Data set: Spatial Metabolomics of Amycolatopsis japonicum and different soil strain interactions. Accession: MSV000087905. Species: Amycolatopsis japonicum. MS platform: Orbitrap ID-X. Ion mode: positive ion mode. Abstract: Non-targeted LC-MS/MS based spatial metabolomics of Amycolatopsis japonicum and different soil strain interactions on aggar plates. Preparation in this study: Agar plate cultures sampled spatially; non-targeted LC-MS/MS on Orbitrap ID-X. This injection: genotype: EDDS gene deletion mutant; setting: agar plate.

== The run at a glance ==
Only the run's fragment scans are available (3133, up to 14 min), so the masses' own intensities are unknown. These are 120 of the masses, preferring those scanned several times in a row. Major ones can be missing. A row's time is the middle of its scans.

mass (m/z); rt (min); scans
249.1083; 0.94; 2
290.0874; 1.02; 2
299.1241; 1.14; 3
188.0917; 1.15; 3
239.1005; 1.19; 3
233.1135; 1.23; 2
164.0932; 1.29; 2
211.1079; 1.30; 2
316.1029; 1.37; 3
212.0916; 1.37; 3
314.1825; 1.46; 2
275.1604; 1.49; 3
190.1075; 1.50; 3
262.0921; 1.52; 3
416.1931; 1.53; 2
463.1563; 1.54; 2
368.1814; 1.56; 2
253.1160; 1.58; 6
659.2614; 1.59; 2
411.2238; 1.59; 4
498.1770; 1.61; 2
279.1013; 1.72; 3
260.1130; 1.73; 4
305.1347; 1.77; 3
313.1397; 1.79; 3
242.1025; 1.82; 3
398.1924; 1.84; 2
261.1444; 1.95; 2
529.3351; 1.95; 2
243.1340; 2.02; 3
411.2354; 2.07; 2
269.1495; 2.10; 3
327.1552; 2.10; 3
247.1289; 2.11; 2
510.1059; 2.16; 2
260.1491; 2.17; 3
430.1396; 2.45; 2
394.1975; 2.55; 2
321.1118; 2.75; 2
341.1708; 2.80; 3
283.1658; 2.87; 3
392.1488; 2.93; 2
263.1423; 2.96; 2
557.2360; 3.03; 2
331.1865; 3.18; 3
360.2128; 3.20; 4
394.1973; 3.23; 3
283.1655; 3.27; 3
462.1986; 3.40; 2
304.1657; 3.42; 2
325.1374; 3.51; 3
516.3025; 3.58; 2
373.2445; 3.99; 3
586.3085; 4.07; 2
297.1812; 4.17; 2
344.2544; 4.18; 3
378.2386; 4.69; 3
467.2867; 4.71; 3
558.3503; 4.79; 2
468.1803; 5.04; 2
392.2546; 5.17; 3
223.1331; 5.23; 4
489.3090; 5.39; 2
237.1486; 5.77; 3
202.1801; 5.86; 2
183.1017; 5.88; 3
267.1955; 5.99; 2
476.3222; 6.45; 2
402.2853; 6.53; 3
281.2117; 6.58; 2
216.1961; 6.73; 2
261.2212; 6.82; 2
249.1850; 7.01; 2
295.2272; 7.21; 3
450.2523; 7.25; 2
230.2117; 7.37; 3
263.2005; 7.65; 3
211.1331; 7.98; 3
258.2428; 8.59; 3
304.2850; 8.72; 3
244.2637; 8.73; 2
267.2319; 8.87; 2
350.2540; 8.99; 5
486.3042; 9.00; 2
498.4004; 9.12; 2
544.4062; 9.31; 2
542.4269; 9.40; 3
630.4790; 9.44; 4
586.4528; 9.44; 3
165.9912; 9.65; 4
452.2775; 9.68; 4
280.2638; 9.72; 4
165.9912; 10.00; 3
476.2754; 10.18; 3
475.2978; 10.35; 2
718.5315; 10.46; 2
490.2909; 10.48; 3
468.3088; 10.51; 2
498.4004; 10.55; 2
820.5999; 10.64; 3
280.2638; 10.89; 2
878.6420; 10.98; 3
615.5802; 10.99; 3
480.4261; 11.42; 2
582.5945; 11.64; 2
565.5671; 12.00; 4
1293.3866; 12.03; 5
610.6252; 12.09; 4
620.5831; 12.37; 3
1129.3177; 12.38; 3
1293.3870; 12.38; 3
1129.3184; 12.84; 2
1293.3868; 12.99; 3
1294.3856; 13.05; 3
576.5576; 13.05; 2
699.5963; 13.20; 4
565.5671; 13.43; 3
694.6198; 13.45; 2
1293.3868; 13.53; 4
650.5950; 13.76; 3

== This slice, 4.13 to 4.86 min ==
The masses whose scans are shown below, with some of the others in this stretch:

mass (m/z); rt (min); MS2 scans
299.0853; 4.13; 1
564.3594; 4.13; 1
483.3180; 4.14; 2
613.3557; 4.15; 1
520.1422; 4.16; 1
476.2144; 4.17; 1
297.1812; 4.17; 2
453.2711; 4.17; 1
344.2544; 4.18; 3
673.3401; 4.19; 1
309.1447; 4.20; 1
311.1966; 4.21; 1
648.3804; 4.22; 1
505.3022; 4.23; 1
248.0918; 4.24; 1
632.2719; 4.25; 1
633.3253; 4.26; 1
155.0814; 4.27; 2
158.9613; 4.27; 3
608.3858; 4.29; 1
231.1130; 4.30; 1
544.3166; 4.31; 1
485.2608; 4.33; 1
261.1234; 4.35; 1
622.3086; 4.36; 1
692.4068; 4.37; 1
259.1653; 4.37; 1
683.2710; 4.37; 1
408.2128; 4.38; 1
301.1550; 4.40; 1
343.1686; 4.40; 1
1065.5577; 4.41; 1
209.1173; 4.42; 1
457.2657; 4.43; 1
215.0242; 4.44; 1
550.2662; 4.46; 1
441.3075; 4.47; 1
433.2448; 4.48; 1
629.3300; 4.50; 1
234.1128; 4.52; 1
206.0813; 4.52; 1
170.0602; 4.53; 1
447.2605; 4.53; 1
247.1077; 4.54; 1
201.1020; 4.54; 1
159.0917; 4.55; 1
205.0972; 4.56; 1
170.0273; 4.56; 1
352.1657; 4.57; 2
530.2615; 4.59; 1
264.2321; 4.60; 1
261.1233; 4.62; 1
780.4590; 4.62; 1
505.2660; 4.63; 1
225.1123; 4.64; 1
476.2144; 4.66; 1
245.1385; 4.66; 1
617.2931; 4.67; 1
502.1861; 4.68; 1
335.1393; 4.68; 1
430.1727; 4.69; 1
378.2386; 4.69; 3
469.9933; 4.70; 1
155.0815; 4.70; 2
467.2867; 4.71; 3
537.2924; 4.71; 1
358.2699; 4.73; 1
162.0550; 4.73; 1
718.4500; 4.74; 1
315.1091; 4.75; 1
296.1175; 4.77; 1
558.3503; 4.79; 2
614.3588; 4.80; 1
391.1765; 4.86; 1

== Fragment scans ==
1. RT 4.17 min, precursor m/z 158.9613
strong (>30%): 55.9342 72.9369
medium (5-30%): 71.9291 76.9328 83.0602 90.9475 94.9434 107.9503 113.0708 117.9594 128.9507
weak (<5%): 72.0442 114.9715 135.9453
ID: Likely salt cluster ion.

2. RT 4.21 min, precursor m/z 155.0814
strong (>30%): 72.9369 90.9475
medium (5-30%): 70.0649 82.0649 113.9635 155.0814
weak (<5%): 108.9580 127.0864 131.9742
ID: Tentative composition C7H11N2O2+. Much of the strong signal is not assigned to this ion.

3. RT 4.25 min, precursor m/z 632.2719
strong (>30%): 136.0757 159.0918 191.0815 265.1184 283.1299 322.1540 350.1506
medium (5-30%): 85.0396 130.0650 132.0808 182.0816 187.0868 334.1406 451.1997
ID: Likely formula C33H37N5O8 ([M+H]+, ion C33H38N5O8+). Likely class: Polypeptides.
Candidates for C33H37N5O8 [M+H]+, with the chance of each: 0.11 CC(O)C(NC(=O)C(Cc1c[nH]c2ccccc12)NC(=O)C(N)Cc1ccc(O)cc1)C(=O)NC(Cc1ccc(O)cc1)C(=O)O (in silico) | 0.89 something else
Fragment ions: 322.1540 C19H20N3O2+ | 265.1184 C13H17N2O4+ | 191.0815 C10H11N2O2+ | 187.0868 C11H11N2O+ | 182.0816 C9H12NO3+ | 159.0918 C10H11N2+ | 136.0757 C8H10NO+ | 132.0808 C9H10N+ | 130.0650 C9H8N+ | 85.0396 C3H5N2O+

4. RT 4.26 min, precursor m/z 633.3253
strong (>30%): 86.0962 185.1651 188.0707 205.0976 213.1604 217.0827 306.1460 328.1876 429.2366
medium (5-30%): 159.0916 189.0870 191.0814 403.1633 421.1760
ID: Likely formula C30H44N6O9 ([M+H]+, ion C30H45N6O9+).
Fragment ions: 403.1633 C21H25NO7+• | 217.0827 C9H9N6O+ | 213.1604 C11H21N2O2+ | 205.0976 C11H13N2O2+ | 191.0814 C10H11N2O2+ | 189.0870 C7H13N2O4+ | 188.0707 C11H10NO2+ | 185.1651 C10H21N2O+ | 159.0916 C10H11N2+ | 86.0962 C5H12N+

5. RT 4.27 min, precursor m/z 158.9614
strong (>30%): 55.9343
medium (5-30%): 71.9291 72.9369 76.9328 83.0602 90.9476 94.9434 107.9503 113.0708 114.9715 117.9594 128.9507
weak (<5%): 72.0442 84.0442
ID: Likely salt cluster ion.

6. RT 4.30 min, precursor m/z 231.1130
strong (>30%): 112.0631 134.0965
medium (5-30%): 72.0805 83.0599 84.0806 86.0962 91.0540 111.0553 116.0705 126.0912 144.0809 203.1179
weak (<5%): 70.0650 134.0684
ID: The ion is C13H15N2O2+.
Fragment ions: 203.1179 C12H15N2O+ loss of CO | 144.0809 C10H10N+ loss of C3H5NO2 | 134.0965 C9H12N+ loss of C4H3NO2 | 126.0912 C7H12NO+ | 116.0705 C5H10NO2+ | 111.0553 C5H7N2O+ | 91.0540 C7H7+ | 84.0806 C5H10N+ | 83.0599 C4H7N2+ | 72.0805 C4H10N+ | 70.0650 C4H8N+

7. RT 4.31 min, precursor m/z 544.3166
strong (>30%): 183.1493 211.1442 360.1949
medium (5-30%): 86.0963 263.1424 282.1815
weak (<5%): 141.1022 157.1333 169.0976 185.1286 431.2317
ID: Likely formula C25H45N5O6S ([M+H]+, ion C25H46N5O6S+). Likely class: Polypeptides.
Candidates for C25H45N5O6S [M+H]+, with the chance of each: 0.05 CCC(C)C(N)C(=O)NC(C)C(=O)N1CCCC1C(=O)NC(C(=O)NC(CCSC)C(=O)O)C(C)CC (in silico) | 0.04 CCC(C)C(N)C(=O)NC(C)C(=O)N1CCCC1C(=O)NC(CC(C)C)C(=O)NC(CCSC)C(=O)O (in silico) | 0.03 CSCCC(NC(=O)C(CC(C)C)NC(=O)C1CCCN1C(=O)C(C)NC(=O)C(N)CC(C)C)C(=O)O (in silico) | 0.88 something else
Fragment ions: 431.2317 C19H35N4O5S+ | 360.1949 C16H30N3O4S+ | 282.1815 C14H24N3O3+ | 211.1442 C11H19N2O2+ | 185.1286 C9H17N2O2+ | 183.1493 C10H19N2O+ | 157.1333 C8H17N2O+ | 86.0963 C5H12N+

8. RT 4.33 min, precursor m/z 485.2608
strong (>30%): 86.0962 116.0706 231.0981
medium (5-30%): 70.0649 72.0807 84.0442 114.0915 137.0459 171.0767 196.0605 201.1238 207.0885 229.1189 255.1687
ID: Tentative composition C22H37N4O8+. This ion alone may not settle the call.
Fragment ions: 231.0981 C9H15N2O5+ | 229.1189 C10H17N2O4+ | 207.0885 C11H13NO3+• | 201.1238 C9H17N2O3+ | 196.0605 C9H10NO4+ | 171.0767 C7H11N2O3+ | 137.0459 C5H5N4O+ | 116.0706 C5H10NO2+ | 114.0915 C6H12NO+ | 86.0962 C5H12N+ | 84.0442 C4H6NO+ | 72.0807 C4H10N+ | 70.0649 C4H8N+

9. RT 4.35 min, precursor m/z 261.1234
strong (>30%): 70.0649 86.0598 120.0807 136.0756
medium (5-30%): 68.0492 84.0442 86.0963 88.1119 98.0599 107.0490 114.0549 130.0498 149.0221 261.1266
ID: Likely formula C14H16N2O3 ([M+H]+, ion C14H17N2O3+).
Fragment ions: 136.0756 C8H10NO+ | 130.0498 C5H8NO3+ | 120.0807 C8H10N+ | 114.0549 C5H8NO2+ | 107.0490 C7H7O+ | 98.0599 C5H8NO+ | 86.0963 C5H12N+ | 86.0598 C4H8NO+ | 84.0442 C4H6NO+ | 70.0649 C4H8N+ | 68.0492 C4H6N+

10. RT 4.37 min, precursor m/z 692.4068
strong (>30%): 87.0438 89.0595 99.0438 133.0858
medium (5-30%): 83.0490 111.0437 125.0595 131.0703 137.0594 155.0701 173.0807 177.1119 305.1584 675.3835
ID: Likely formula C30H58O16 ([M+NH4]+, ion C30H62NO16+).
Fragment ions: 305.1584 C14H25O7+ | 177.1119 C8H17O4+ | 173.0807 C8H13O4+ | 155.0701 C8H11O3+ | 137.0594 C8H9O2+ | 133.0858 C6H13O3+ | 131.0703 C6H11O3+ | 125.0595 C7H9O2+ | 111.0437 C6H7O2+ | 99.0438 C5H7O2+ | 89.0595 C4H9O2+ | 87.0438 C4H7O2+ | 83.0490 C5H7O+

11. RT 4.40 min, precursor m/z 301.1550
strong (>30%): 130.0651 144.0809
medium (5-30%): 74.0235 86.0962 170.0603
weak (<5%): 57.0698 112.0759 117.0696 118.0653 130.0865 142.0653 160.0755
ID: The ion is C17H21N2O3+.
Fragment ions: 170.0603 C11H8NO+ | 144.0809 C10H10N+ | 130.0865 C6H12NO2+ | 130.0651 C9H8N+ | 112.0759 C6H10NO+ | 86.0962 C5H12N+ | 74.0235 C2H4NO2+

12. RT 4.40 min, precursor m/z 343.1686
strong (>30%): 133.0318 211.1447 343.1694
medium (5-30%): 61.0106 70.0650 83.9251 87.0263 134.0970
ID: Candidate ion formulas, none certain: C16H27N2O4S+, score 0.55. If right, neutral C16H26N2O4S, [M+H]+. Under C16H27N2O4S+: assigned ions: 211.1447 C11H19N2O2+, 134.0970 C9H12N+, 133.0318 C5H9O2S+, 87.0263 C4H7S+, 70.0650 C4H8N+, 61.0106 C2H5S+. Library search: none.

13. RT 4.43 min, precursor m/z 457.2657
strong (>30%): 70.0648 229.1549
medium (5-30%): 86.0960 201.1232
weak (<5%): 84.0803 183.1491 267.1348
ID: The ion is C21H37N4O7+. Likely class: Polypeptides.
Fragment ions: 229.1549 C11H21N2O3+ | 201.1232 C9H17N2O3+ | 86.0960 C5H12N+ | 70.0648 C4H8N+

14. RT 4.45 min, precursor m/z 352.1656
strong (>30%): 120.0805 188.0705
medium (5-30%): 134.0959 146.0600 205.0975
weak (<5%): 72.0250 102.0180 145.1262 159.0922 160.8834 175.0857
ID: [M+H]+, C20H21N3O3, OC(=O)C(Cc1c[nH]c2ccccc12)NC(=O)C(N)Cc1ccccc1, H-phe-trp-oh [level 2]. Belongs to Carboxylic acids and derivatives.
Fragment ions: 205.0975 C11H13N2O2+ (*NC(Cc1c[nH]c2ccccc12)C(=O)O) | 188.0705 C11H10NO2+ (*C(Cc1c[nH]c2ccccc12)C(=O)O) | 175.0857 C10H11N2O+ | 159.0922 C10H11N2+ tryptophan immonium | 146.0600 C9H8NO+ | 120.0805 C8H10N+ phenylalanine immonium

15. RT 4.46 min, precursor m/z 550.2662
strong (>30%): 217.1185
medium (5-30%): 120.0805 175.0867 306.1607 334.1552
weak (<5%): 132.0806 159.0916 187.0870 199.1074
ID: Likely formula C29H35N5O6 ([M+H]+, ion C29H36N5O6+). Likely class: Polypeptides.
Candidates for C29H35N5O6 [M+H]+, with the chance of each: 0.21 CC(O)C(NC(=O)C1CCCN1C(=O)C(Cc1c[nH]c2ccccc12)NC(=O)C(N)Cc1ccccc1)C(=O)O (in silico) | 0.79 something else
Fragment ions: 334.1552 C20H20N3O2+ | 306.1607 C19H20N3O+ | 217.1185 C9H17N2O4+ | 199.1074 C9H15N2O3+ | 187.0870 C11H11N2O+ | 175.0867 C10H11N2O+ | 159.0916 C10H11N2+ | 120.0805 C8H10N+

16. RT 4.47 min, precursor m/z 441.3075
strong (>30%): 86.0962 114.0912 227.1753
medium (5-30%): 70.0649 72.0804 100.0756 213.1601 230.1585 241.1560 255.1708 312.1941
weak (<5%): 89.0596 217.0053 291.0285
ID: Likely formula C22H40N4O5 ([M+H]+, ion C22H41N4O5+). This scan alone may not settle the call.
Candidates for C22H40N4O5 [M+H]+, with the chance of each: 0.11 CCC(C)C(N)C(=O)NC(C(=O)N1CCCC1C(=O)NC(C(=O)O)C(C)CC)C(C)C (in silico) | 0.89 something else
Fragment ions: 255.1708 C13H23N2O3+ | 227.1753 C12H23N2O2+ | 213.1601 C11H21N2O2+ | 114.0912 C6H12NO+ | 100.0756 C5H10NO+ | 86.0962 C5H12N+ | 72.0804 C4H10N+ | 70.0649 C4H8N+

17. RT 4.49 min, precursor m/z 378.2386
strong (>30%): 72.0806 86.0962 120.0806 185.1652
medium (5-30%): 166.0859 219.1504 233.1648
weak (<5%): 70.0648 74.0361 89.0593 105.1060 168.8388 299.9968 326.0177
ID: Likely formula C20H31N3O4 ([M+H]+, ion C20H32N3O4+). Likely class: Polypeptides.
Candidates for C20H31N3O4 [M+H]+, with the chance of each: 0.19 Val-Leu-Phe, CC(C)CC(NC(=O)C(N)C(C)C)C(=O)NC(Cc1ccccc1)C(=O)O | 0.08 Val-Ile-Phe, CCC(C)C(NC(=O)C(N)C(C)C)C(=O)NC(Cc1ccccc1)C(=O)O | 0.73 something else
Fragment ions: 233.1648 C14H21N2O+ | 185.1652 C10H21N2O+ | 166.0859 C9H12NO2+ | 120.0806 C8H10N+ | 86.0962 C5H12N+ | 72.0806 C4H10N+

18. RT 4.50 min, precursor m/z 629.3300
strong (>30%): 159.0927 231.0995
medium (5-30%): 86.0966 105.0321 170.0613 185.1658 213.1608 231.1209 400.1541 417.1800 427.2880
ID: Tentative composition C31H45N6O8+.

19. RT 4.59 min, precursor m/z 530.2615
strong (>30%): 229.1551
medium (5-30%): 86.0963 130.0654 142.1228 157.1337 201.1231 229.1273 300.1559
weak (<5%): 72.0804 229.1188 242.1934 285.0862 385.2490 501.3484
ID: By mass alone: 157.1337 C8H17N2O+, 142.1228 C8H16NO+, 130.0654 C9H8N+, 86.0963 C5H12N+. Often a marker: 86.0963 (leucine or isoleucine immonium); isomers are possible. Candidate ion formulas, none certain: C26H36N5O7+, score 0.10. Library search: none.

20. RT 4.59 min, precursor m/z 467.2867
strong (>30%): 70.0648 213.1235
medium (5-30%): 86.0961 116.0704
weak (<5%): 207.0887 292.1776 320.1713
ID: Likely formula C23H38N4O6 ([M+H]+, ion C23H39N4O6+).
Fragment ions: 213.1235 C10H17N2O3+ | 116.0704 C5H10NO2+ | 86.0961 C5H12N+ | 70.0648 C4H8N+

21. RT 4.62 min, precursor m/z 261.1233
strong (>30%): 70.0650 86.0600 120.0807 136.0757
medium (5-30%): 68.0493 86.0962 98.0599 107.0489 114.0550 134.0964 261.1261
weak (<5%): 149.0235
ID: The ion is C14H17N2O3+. Likely class: Carboxylic acids and derivatives.
Fragment ions: 261.1261 precursor | 149.0235 C8H5O3+ | 136.0757 C8H10NO+ | 134.0964 C9H12N+ | 120.0807 C8H10N+ | 114.0550 C5H8NO2+ | 107.0489 C7H7O+ | 98.0599 C5H8NO+ | 86.0962 C5H12N+ | 86.0600 C4H8NO+ | 70.0650 C4H8N+ | 68.0493 C4H6N+

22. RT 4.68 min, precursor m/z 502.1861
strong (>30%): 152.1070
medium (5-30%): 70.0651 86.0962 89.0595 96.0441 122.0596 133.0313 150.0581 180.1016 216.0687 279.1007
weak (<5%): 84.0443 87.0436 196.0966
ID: By mass alone: 152.1070 C9H14NO+, 122.0596 C7H8NO+, 96.0441 C5H6NO+, 89.0595 C4H9O2+, 86.0962 C5H12N+, 70.0651 C4H8N+. Candidate ion formulas, none certain: C21H32N3O9S+, score 0.48. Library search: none.

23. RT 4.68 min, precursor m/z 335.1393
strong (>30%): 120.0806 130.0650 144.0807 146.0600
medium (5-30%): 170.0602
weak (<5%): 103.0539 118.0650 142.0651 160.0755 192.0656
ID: The ion is C20H19N2O3+. May be an in-source fragment.
Fragment ions: 170.0602 C11H8NO+ | 146.0600 C9H8NO+ | 144.0807 C10H10N+ | 130.0650 C9H8N+ | 120.0806 C8H10N+

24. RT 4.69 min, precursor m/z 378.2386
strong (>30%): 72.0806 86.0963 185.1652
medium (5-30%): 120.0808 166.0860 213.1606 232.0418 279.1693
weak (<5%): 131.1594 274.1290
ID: Likely formula C20H31N3O4 ([M+H]+, ion C20H32N3O4+). Likely class: Polypeptides.
Candidates for C20H31N3O4 [M+H]+, with the chance of each: 0.19 Val-Leu-Phe, CC(C)CC(NC(=O)C(N)C(C)C)C(=O)NC(Cc1ccccc1)C(=O)O | 0.08 Val-Ile-Phe, CCC(C)C(NC(=O)C(N)C(C)C)C(=O)NC(Cc1ccccc1)C(=O)O | 0.73 something else
Fragment ions: 279.1693 C15H23N2O3+ loss of C5H9NO | 185.1652 C10H21N2O+ | 166.0860 C9H12NO2+ | 120.0808 C8H10N+ | 86.0963 C5H12N+ | 72.0806 C4H10N+

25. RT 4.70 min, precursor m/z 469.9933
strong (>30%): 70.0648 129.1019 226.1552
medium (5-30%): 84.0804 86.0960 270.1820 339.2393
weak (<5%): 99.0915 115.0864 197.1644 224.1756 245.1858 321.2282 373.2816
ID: By mass alone: 129.1019 C6H13N2O+, 86.0960 C5H12N+, 84.0804 C5H10N+, 70.0648 C4H8N+. Often a marker: 84.0804 (lysine or pipecolate immonium), 70.0648 (proline immonium); isomers are possible. Formula: undetermined. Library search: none.

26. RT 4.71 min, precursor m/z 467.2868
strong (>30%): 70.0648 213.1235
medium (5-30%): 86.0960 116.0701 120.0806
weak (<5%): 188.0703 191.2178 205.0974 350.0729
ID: Likely formula C23H38N4O6 ([M+H]+, ion C23H39N4O6+).
Fragment ions: 213.1235 C10H17N2O3+ | 205.0974 C11H13N2O2+ | 120.0806 C8H10N+ | 116.0701 C5H10NO2+ | 86.0960 C5H12N+ | 70.0648 C4H8N+

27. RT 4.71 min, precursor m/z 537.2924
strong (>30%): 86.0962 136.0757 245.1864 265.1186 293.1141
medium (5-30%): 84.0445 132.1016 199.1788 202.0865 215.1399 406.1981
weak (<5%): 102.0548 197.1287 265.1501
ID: Likely formula C26H40N4O8 ([M+H]+, ion C26H41N4O8+). Likely class: Polypeptides.
Fragment ions: 293.1141 C14H17N2O5+ | 265.1501 C9H21N4O5+ | 265.1186 C13H17N2O4+ | 245.1864 C12H25N2O3+ | 202.0865 C12H12NO2+ | 136.0757 C8H10NO+ | 132.1016 C6H14NO2+ | 102.0548 C4H8NO2+ | 86.0962 C5H12N+ | 84.0445 C4H6NO+

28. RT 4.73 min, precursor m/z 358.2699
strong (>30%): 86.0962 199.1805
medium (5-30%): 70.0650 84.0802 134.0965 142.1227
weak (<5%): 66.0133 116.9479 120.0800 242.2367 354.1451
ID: Likely formula C18H35N3O4 ([M+H]+, ion C18H36N3O4+).
Candidates for C18H35N3O4 [M+H]+, with the chance of each: 0.15 Leu-leu-leu, CC(C)CC(N)C(=O)NC(CC(C)C)C(=O)NC(CC(C)C)C(=O)O | 0.04 Ile-Ile-Ile, CCC(C)C(N)C(=O)NC(C(=O)NC(C(=O)O)C(C)CC)C(C)CC | 0.81 something else
Fragment ions: 199.1805 C11H23N2O+ | 142.1227 C8H16NO+ | 134.0965 C9H12N+ | 86.0962 C5H12N+ | 84.0802 C5H10N+ | 70.0650 C4H8N+

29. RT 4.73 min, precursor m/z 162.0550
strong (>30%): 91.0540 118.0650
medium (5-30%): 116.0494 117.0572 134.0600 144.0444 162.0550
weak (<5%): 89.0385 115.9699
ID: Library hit: Indole-3-carboxylic acid; C9H7NO2; [M+H]+; O=C(O)c1c[nH]c2ccccc12.
Fragment ions: 162.0550 precursor | 144.0444 C9H6NO+ loss of H2O | 134.0600 C8H8NO+ loss of CO | 118.0650 C8H8N+ loss of CO2 | 116.0494 C8H6N+ loss of CH2O2 | 91.0540 C7H7+ loss of C2HNO2 | 89.0385 C7H5+ loss of C2H3NO2

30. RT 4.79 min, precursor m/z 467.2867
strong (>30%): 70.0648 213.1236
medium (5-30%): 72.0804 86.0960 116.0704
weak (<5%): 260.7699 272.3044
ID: The ion is C23H39N4O6+. Likely class: Polypeptides.
Fragment ions: 213.1236 C10H17N2O3+ | 116.0704 C5H10NO2+ | 86.0960 C5H12N+ | 72.0804 C4H10N+ | 70.0648 C4H8N+

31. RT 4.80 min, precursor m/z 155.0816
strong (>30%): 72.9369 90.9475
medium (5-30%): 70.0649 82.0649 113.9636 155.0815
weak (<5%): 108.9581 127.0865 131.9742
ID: Tentative composition C7H11N2O2+. Much of the strong signal is not assigned to this ion.

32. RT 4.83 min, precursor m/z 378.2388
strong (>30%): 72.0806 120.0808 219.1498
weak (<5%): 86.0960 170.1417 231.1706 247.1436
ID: Tentatively Phe-Leu-Val, CC(C)CC(NC(=O)C(N)Cc1ccccc1)C(=O)NC(C(=O)O)C(C)C or a related isomer (C20H31N3O4, [M+H]+). Likely class: Polypeptides.
Fragment ions: 219.1498 C13H19N2O+ | 120.0808 C8H10N+ | 72.0806 C4H10N+

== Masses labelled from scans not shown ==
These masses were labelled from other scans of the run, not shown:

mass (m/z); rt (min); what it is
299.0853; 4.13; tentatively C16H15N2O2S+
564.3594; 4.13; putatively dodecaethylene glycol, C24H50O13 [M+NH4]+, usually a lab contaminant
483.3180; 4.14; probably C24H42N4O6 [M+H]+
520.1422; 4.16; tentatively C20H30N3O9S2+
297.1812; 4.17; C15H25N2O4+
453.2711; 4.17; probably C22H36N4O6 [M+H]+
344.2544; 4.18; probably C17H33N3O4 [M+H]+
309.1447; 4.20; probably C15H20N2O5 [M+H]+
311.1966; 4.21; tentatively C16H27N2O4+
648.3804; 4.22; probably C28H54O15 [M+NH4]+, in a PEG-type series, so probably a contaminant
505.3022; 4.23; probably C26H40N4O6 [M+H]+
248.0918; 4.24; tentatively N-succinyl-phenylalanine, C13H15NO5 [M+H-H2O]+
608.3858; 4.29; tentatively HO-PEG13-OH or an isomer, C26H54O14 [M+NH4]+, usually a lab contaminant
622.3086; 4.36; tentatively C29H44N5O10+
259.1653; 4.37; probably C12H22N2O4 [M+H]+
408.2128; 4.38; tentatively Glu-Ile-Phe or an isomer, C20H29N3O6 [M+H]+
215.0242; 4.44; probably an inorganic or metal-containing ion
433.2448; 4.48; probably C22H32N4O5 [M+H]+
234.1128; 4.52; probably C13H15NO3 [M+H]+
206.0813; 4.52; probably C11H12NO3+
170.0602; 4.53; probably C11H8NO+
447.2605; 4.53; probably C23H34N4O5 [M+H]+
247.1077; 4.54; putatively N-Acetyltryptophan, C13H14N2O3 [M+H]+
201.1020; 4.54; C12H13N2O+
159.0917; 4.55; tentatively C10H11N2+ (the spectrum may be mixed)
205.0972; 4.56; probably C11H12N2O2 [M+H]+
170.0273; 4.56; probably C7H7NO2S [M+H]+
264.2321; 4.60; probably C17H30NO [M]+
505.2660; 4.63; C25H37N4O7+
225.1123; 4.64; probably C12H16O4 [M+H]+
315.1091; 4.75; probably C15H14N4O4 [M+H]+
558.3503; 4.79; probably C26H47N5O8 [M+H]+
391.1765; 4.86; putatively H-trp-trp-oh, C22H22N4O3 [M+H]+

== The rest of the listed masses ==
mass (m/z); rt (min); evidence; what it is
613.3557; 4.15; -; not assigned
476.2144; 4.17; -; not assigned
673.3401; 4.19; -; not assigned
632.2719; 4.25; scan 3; probably C33H37N5O8 [M+H]+
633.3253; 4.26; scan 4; probably C30H44N6O9 [M+H]+
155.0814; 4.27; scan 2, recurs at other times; tentatively C7H11N2O2+ (the spectrum may be mixed) (perhaps background, or a peak's tail)
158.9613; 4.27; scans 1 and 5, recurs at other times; probably a salt cluster ion (perhaps background, or a peak's tail)
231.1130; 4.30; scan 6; C13H15N2O2+
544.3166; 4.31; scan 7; probably C25H45N5O6S [M+H]+
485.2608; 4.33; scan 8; tentatively C22H37N4O8+
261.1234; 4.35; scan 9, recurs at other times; probably C14H16N2O3 [M+H]+ (perhaps background, or a peak's tail)
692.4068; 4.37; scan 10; probably C30H58O16 [M+NH4]+, in a PEG-type series, so probably a contaminant
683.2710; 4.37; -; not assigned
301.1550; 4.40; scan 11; C17H21N2O3+
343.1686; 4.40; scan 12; not assigned
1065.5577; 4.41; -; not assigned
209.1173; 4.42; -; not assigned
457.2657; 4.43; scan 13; C21H37N4O7+
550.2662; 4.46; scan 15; probably C29H35N5O6 [M+H]+
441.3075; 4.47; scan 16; probably C22H40N4O5 [M+H]+
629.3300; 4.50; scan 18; tentatively C31H45N6O8+
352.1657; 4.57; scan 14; putatively H-phe-trp-oh, C20H21N3O3 [M+H]+
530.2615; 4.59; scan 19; not assigned
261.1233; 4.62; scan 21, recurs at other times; C14H17N2O3+ (perhaps background, or a peak's tail)
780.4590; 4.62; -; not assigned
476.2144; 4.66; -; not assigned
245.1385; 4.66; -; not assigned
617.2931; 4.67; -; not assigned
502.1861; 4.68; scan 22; not assigned
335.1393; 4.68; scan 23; C20H19N2O3+
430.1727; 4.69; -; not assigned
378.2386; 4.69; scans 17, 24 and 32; tentatively Phe-Leu-Val or an isomer, C20H31N3O4 [M+H]+
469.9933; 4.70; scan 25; not assigned
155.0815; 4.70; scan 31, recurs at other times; tentatively C7H11N2O2+ (the spectrum may be mixed) (perhaps background, or a peak's tail)
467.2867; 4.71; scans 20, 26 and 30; probably C23H38N4O6 [M+H]+
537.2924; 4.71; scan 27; probably C26H40N4O8 [M+H]+
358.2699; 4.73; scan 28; probably C18H35N3O4 [M+H]+
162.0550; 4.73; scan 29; putatively Indole-3-carboxylic acid, C9H7NO2 [M+H]+
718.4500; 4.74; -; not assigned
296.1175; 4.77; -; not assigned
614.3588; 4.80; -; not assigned